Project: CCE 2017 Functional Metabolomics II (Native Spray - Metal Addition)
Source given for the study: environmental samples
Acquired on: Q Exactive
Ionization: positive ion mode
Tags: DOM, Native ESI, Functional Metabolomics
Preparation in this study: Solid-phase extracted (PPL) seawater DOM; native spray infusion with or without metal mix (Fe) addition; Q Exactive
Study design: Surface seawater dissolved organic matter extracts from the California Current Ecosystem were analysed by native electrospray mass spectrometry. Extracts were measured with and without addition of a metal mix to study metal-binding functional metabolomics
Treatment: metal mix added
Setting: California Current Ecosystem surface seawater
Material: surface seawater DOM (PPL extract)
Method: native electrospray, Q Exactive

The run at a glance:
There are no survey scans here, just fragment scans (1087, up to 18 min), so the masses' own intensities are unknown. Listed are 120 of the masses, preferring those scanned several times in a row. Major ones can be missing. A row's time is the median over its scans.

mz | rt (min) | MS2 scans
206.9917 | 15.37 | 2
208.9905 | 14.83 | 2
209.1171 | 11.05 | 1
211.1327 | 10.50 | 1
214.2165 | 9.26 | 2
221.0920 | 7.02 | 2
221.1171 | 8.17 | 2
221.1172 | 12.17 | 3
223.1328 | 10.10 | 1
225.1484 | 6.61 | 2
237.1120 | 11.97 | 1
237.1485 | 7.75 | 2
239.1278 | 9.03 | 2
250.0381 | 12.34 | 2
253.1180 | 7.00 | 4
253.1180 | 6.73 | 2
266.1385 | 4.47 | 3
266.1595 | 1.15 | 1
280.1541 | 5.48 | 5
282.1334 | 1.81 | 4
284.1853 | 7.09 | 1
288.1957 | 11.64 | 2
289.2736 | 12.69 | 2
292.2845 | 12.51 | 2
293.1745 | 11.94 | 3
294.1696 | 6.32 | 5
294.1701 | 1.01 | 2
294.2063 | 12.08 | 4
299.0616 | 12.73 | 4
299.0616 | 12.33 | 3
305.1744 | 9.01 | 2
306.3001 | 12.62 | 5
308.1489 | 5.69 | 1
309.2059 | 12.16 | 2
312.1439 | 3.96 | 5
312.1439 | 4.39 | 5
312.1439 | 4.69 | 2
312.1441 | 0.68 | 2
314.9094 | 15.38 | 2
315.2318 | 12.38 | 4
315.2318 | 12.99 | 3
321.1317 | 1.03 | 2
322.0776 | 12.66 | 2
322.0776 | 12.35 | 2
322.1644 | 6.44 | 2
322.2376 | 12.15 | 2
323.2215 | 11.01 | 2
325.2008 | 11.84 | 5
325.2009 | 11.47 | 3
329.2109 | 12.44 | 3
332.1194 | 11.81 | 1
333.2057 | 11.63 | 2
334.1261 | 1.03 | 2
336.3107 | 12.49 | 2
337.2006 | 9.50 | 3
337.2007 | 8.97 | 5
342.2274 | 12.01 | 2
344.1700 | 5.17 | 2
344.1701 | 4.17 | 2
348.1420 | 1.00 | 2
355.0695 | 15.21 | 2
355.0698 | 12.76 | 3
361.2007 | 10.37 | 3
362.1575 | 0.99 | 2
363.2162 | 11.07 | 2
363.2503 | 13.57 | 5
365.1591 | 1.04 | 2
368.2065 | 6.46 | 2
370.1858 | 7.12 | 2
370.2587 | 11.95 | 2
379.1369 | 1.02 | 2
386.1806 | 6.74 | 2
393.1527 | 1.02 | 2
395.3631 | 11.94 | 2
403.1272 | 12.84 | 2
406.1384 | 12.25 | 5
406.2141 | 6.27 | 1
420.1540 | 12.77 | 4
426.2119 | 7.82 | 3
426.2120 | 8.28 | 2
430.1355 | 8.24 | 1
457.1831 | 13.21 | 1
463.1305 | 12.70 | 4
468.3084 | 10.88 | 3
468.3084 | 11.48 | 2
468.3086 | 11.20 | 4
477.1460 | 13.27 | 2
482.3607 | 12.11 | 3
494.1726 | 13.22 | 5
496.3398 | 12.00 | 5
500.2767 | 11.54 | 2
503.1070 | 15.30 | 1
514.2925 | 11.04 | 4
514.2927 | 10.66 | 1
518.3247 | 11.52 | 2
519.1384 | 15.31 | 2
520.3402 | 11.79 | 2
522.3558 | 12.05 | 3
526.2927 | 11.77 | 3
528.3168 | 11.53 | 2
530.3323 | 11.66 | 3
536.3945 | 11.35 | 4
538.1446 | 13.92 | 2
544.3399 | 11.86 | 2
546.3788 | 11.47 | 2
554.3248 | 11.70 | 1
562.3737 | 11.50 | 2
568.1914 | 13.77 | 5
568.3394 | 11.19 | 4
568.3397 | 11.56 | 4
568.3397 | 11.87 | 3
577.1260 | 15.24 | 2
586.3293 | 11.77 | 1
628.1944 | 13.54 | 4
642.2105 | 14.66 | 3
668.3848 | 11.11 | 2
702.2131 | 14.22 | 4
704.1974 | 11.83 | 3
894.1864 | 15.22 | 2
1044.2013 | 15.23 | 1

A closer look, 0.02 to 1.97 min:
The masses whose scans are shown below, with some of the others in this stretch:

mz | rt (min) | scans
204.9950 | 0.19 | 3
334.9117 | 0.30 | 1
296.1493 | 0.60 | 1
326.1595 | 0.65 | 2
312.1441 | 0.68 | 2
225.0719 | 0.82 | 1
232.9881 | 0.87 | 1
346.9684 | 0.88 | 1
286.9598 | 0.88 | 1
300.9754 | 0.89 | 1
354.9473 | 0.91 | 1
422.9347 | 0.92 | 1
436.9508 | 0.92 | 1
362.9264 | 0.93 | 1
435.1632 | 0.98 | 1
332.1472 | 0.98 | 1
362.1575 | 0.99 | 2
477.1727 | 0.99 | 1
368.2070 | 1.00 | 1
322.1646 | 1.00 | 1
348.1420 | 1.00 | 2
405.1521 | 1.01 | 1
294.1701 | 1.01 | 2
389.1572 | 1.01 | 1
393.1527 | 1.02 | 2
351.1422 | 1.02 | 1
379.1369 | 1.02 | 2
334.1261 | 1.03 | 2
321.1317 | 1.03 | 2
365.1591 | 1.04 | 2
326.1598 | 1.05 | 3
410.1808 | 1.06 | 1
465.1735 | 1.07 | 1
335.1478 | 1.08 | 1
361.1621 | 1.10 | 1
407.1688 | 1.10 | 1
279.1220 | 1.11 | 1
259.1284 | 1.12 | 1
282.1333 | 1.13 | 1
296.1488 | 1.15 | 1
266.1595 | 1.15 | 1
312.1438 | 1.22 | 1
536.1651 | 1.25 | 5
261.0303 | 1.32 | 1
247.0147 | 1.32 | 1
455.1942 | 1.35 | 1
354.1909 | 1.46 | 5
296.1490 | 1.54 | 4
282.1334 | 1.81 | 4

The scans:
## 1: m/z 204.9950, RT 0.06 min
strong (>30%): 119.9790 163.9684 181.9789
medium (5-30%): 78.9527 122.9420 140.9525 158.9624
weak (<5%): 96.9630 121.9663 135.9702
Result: Reads as inorganic or metal-containing ion.

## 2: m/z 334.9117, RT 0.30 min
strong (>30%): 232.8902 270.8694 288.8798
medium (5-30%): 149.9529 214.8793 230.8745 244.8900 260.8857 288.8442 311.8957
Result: Reads as inorganic or metal-containing ion.

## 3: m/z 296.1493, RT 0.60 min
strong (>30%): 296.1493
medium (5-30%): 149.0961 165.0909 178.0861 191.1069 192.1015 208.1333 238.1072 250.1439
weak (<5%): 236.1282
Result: C15H22NO5+; most likely C15H21NO5 as [M+H]+. No structure assigned.
Fragment ions:
296.1493 C15H22NO5+ precursor
250.1439 C14H20NO3+ (CH2O2 lost)
236.1282 C13H18NO3+ (C2H4O2 lost)
208.1333 C12H18NO2+ (C3H4O3 lost)
191.1069 C12H15O2+
178.0861 C10H12NO2+
165.0909 C10H13O2+
149.0961 C10H13O+

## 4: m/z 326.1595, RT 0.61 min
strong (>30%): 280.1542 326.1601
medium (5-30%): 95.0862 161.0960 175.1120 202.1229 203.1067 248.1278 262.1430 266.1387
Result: C16H24NO6+; most likely C16H23NO6 as [M+H]+. No structure assigned. Likely class: Carboxylic acids and derivatives.
Fragment ions:
326.1601 C16H24NO6+ precursor
266.1387 C14H20NO4+ (C2H4O2 lost)
203.1067 C13H15O2+
202.1229 C13H16NO+
175.1120 C12H15O+
161.0960 C11H13O+
95.0862 C7H11+

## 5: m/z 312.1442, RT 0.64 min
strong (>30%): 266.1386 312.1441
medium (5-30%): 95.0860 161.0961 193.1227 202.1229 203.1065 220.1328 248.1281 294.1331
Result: Tentatively Domoic acid, CC(=CC=CC(C)C(=O)O)C1CNC(C(=O)O)C1CC(=O)O (C15H21NO6, [M+H]+). Likely class: Carboxylic acids and derivatives.
Fragment ions:
312.1441 C15H22NO6+ precursor
248.1281 C14H18NO3+ (CH2O2 + H2O lost)
203.1065 C13H15O2+
202.1229 C13H16NO+
193.1227 C12H17O2+
161.0961 C11H13O+
95.0860 C7H11+
Structure candidates for C15H21NO6 [M+H]+, most likely first:
Domoic acid, CC(=CC=CC(C)C(=O)O)C1CNC(C(=O)O)C1CC(=O)O 50%
something else 50%

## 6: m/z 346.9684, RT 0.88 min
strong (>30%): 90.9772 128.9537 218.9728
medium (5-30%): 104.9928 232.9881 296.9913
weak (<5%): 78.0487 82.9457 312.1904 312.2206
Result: Reads as inorganic or metal-containing ion.

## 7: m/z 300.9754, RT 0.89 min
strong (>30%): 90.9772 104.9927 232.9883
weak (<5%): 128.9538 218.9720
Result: Reads as inorganic or metal-containing ion.

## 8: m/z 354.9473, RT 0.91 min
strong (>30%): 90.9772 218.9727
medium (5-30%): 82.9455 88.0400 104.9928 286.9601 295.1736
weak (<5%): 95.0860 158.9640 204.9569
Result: Reads as inorganic or metal-containing ion.

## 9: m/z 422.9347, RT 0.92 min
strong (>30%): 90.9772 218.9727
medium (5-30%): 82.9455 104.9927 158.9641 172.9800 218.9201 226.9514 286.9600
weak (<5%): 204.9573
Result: Reads as inorganic or metal-containing ion.

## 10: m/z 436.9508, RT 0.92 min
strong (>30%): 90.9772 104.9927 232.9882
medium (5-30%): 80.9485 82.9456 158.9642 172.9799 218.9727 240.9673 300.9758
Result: Reads as inorganic or metal-containing ion.

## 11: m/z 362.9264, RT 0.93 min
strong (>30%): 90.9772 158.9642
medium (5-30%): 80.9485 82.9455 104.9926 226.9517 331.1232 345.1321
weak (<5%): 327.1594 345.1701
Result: Reads as salt cluster ion.

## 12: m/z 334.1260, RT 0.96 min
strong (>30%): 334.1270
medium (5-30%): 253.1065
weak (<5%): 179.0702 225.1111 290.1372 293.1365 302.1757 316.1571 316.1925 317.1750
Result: C15H21NNaO6+; most likely C15H21NO6 as [M+Na]+. No structure assigned.
Fragment ions:
334.1270 C15H21NNaO6+ precursor
290.1372 C14H21NNaO4+ (CO2 lost)
253.1065 C11H18NaO5+ (C4H3NO lost)
225.1111 C10H18NaO4+
179.0702 C10H11O3+
Structure candidates for C15H21NO6 [M+Na]+, most likely first:
Domoic acid, CC(=CC=CC(C)C(=O)O)C1CNC(C(=O)O)C1CC(=O)O 26%
something else 74%

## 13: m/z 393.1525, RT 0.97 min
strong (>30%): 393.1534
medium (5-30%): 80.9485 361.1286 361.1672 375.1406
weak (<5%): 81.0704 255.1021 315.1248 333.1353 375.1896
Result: C18H26NaO8+; most likely C18H26O8 as [M+Na]+. No structure assigned.

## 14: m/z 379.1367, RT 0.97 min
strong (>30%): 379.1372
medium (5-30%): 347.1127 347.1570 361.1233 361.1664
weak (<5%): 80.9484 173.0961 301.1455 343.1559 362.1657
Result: C17H24NaO8+; most likely C17H24O8 as [M+Na]+. No structure assigned.
Fragment ions:
379.1372 C17H24NaO8+ precursor
347.1127 C16H20NaO7+ (CH4O lost)
173.0961 C12H13O+

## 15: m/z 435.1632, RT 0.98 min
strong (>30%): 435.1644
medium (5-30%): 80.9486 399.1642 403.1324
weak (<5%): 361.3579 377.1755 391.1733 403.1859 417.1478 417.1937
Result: Formula: undetermined. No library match.

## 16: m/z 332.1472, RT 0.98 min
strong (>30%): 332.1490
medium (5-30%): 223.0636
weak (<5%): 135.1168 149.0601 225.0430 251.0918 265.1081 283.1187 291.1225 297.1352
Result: The ion is C16H23NNaO5+. This ion alone may not settle the call.
Fragment ions:
332.1490 C16H23NNaO5+ precursor
291.1225 C14H20NaO5+ (C2H3N lost)
265.1081 C14H17O5+ (C2H6NNa lost)
251.0918 C13H15O5+ (C3H8NNa lost)
149.0601 C9H9O2+
135.1168 C10H15+

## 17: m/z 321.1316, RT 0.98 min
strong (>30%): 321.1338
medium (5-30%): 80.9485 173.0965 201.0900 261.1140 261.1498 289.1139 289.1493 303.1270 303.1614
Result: Ion formula probably C17H21O6+.

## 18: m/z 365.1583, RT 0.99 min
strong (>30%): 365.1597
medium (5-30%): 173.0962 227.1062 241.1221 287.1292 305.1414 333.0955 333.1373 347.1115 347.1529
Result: Ion formula probably C19H25O7+. This scan alone may not settle the call.

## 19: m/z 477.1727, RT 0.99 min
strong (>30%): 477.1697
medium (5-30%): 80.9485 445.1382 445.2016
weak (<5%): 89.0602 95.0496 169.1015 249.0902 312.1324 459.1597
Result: Fragments with one fitting formula: 169.1015 C13H13+, 95.0496 C6H7O+, 89.0602 C4H9O2+. Formula: undetermined. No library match.

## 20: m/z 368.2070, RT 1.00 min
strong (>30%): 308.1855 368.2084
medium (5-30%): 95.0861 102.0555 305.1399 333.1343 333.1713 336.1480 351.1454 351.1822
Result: C19H30NO6+; most likely C19H29NO6 as [M+H]+. No structure assigned.

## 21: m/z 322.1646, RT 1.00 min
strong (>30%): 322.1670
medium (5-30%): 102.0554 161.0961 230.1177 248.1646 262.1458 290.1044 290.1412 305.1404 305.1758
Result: The ion is C17H24NO5+.
Fragment ions:
322.1670 C17H24NO5+ precursor
305.1404 C17H21O5+ (NH3 lost)
248.1646 C15H22NO2+ (C2H2O3 lost)
230.1177 C14H16NO2+ (C3H8O3 lost)
161.0961 C11H13O+
102.0554 C4H8NO2+

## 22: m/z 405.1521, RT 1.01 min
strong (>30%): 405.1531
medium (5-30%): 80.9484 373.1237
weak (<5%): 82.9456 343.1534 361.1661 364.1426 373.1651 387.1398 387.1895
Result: Ion formula probably C19H26NaO8+.

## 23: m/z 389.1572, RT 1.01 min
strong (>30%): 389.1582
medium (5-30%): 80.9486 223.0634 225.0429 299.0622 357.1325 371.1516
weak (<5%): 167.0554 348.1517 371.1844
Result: Mass differences fit CH4O to 357.1325. Formula: undetermined. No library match.

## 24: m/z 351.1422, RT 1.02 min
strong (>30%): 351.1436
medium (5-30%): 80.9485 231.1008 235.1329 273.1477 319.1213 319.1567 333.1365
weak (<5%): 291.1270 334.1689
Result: Ion formula probably C18H23O7+. This scan alone may not settle the call.

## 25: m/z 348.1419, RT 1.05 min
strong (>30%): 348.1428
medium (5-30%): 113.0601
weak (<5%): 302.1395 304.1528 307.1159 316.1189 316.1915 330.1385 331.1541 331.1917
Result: C16H23NNaO6+; most likely C16H23NO6 as [M+Na]+. No structure assigned.
Fragment ions:
348.1428 C16H23NNaO6+ precursor
307.1159 C14H20NaO6+ (C2H3N lost)
304.1528 C15H23NNaO4+ (CO2 lost)
113.0601 C6H9O2+

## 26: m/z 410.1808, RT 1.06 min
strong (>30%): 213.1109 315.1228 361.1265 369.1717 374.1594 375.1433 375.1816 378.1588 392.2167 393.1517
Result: Formula: undetermined. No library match.

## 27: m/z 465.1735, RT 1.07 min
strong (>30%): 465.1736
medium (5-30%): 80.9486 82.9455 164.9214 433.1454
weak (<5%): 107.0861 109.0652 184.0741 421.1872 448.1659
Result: Fragments with one fitting formula: 109.0652 C7H9O+, 107.0861 C8H11+. Formula: undetermined. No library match.

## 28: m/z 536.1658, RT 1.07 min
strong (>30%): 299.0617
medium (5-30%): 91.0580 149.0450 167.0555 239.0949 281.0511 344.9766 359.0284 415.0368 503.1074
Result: Fragments with one fitting formula: 149.0450 C5H9O5+. Formula: undetermined. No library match.

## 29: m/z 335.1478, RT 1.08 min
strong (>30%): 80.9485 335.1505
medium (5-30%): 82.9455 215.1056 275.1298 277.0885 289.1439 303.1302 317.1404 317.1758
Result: Ion formula probably C18H23O6+.

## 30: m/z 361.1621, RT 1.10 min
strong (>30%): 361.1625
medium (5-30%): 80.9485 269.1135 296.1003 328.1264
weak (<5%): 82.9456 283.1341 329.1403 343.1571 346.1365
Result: Formula: undetermined. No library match.

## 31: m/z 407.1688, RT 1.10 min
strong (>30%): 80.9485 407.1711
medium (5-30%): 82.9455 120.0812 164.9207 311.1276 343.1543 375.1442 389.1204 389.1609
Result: Mass differences fit H2O to 389.1609, CH4O to 375.1442, CH2O2 + H2O to 343.1543. Fragments with one fitting formula: 120.0812 C8H10N+. Formula: undetermined. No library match.

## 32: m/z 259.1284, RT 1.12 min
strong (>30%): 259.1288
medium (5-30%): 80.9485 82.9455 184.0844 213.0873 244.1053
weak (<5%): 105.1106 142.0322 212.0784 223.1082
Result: C11H19N2O5+; most likely C11H18N2O5 as [M+H]+. No structure assigned. This scan alone may not settle the call.
Fragment ions:
259.1288 C11H19N2O5+ precursor
244.1053 C10H16N2O5+•
223.1082 C11H15N2O3+ (2 H2O lost)
213.0873 C9H13N2O4+ (C2H6O lost)
184.0844 C8H12N2O3+•
Structure candidates for C11H18N2O5 [M+H]+, most likely first:
aplysiapalythine C, CN=C1CC(O)(CO)CC(NCC(=O)O)=C1OC 23%
COC1=C(NC=C(O)CO)CC(O)(CO)CC1=N (in silico) 5%
something else 72%

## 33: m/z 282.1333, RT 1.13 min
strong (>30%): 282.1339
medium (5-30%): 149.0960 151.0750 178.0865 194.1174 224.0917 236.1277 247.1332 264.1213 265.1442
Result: Ion formula probably C14H20NO5+.
Fragment ions:
282.1339 C14H20NO5+ precursor
224.0917 C11H14NO4+ (C3H6O lost)
194.1174 C11H16NO2+ (C3H4O3 lost)
178.0865 C10H12NO2+
151.0750 C9H11O2+
149.0960 C10H13O+
Structure candidates for C14H19NO5 [M+H]+, most likely first:
CC(=O)CC(C)NC(Cc1ccc(O)c(O)c1)C(=O)O 29%
something else 71%

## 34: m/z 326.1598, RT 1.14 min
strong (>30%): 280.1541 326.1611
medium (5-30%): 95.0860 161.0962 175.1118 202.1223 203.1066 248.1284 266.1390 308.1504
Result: C16H24NO6+; most likely C16H23NO6 as [M+H]+. No structure assigned. Likely class: Carboxylic acids and derivatives.
Fragment ions:
326.1611 C16H24NO6+ precursor
308.1504 C16H22NO5+ (H2O lost)
266.1390 C14H20NO4+ (C2H4O2 lost)
248.1284 C14H18NO3+ (C2H6O3 lost)
203.1066 C13H15O2+
175.1118 C12H15O+
161.0962 C11H13O+
95.0860 C7H11+

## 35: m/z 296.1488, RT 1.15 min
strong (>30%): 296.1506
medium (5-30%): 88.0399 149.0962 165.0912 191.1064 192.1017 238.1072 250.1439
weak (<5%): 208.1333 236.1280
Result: C15H22NO5+; most likely C15H21NO5 as [M+H]+. No structure assigned.
Fragment ions:
296.1506 C15H22NO5+ precursor
250.1439 C14H20NO3+ (CH2O2 lost)
208.1333 C12H18NO2+ (C3H4O3 lost)
192.1017 C11H14NO2+
191.1064 C12H15O2+
165.0912 C10H13O2+
149.0962 C10H13O+
88.0399 C3H6NO2+

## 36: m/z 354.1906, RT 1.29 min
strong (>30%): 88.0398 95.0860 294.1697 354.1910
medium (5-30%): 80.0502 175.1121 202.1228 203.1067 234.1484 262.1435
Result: C18H28NO6+; most likely C18H27NO6 as [M+H]+. No structure assigned.
Fragment ions:
354.1910 C18H28NO6+ precursor
203.1067 C13H15O2+
202.1228 C13H16NO+
175.1121 C12H15O+
95.0860 C7H11+
88.0398 C3H6NO2+
80.0502 C5H6N+
Structure candidates for C18H27NO6 [M+H]+, most likely first:
COC(=O)CC1C(C(C)=CC=CC(C)C(=O)OC)CNC1C(=O)OC (in silico) 14%
something else 86%

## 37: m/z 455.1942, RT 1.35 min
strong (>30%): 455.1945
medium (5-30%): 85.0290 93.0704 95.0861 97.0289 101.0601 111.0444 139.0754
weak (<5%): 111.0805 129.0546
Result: Fragments with one fitting formula: 111.0805 C7H11O+, 111.0444 C6H7O2+, 101.0601 C5H9O2+, 97.0289 C5H5O2+, 95.0861 C7H11+, 93.0704 C7H9+, 85.0290 C4H5O2+. Tentative formulas, best first: C22H32ClN2O6+ 0.09. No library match.

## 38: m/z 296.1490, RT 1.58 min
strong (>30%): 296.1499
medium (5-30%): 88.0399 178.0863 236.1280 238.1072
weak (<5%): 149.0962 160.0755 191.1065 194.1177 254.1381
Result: C15H22NO5+; most likely C15H21NO5 as [M+H]+. No structure assigned.
Fragment ions:
296.1499 C15H22NO5+ precursor
194.1177 C11H16NO2+
191.1065 C12H15O2+
178.0863 C10H12NO2+
160.0755 C10H10NO+
149.0962 C10H13O+
88.0399 C3H6NO2+

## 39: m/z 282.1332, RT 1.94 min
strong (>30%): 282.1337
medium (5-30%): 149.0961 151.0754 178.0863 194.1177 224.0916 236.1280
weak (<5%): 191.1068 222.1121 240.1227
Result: C14H20NO5+; most likely C14H19NO5 as [M+H]+. No structure assigned.

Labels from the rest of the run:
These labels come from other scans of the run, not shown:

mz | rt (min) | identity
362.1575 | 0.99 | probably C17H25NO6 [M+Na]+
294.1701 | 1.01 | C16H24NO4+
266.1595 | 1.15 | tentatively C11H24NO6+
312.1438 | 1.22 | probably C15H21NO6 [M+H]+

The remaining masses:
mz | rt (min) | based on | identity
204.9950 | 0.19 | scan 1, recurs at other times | probably an inorganic or metal-containing ion (perhaps background, or a peak's tail)
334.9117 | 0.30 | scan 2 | probably an inorganic or metal-containing ion
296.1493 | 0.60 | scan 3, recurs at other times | probably C15H21NO5 [M+H]+ (perhaps background, or a peak's tail)
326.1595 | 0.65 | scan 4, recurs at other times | probably C16H23NO6 [M+H]+ (perhaps background, or a peak's tail)
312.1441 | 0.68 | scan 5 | tentatively Domoic acid, C15H21NO6 [M+H]+
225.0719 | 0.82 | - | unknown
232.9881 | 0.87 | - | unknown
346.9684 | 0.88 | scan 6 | probably an inorganic or metal-containing ion
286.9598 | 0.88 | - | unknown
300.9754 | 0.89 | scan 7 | probably an inorganic or metal-containing ion
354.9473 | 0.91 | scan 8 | probably an inorganic or metal-containing ion
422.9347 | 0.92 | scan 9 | probably an inorganic or metal-containing ion
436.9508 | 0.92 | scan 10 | probably an inorganic or metal-containing ion
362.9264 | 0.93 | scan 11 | probably a salt cluster ion
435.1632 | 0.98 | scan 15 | unknown
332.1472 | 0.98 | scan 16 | probably C16H23NNaO5+
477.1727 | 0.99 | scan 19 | unknown
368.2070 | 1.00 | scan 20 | probably C19H29NO6 [M+H]+
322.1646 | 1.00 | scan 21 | C17H24NO5+
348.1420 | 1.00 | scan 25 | probably C16H23NO6 [M+Na]+
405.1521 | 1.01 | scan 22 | tentatively C19H26NaO8+
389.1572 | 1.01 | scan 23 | unknown
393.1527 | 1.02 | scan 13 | probably C18H26O8 [M+Na]+
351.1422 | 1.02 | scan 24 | tentatively C18H23O7+
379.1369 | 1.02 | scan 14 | probably C17H24O8 [M+Na]+
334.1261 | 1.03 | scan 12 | probably C15H21NO6 [M+Na]+
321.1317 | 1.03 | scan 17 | tentatively C17H21O6+
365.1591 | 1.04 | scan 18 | tentatively C19H25O7+
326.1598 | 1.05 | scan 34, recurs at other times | probably C16H23NO6 [M+H]+ (perhaps background, or a peak's tail)
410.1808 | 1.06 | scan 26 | unknown
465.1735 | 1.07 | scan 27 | unknown
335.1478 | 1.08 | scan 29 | tentatively C18H23O6+
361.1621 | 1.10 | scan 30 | unknown
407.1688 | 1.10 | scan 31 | unknown
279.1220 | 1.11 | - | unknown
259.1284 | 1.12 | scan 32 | probably C11H18N2O5 [M+H]+
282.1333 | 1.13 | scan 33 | tentatively C14H20NO5+
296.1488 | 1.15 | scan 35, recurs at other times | probably C15H21NO5 [M+H]+ (perhaps background, or a peak's tail)
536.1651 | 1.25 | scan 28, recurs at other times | unknown (perhaps background, or a peak's tail)
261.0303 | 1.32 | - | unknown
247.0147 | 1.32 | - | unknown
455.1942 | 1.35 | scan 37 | unknown
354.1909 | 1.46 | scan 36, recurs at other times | probably C18H27NO6 [M+H]+ (perhaps background, or a peak's tail)
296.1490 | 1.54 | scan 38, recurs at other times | probably C15H21NO5 [M+H]+ (perhaps background, or a peak's tail)
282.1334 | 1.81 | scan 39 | probably C14H19NO5 [M+H]+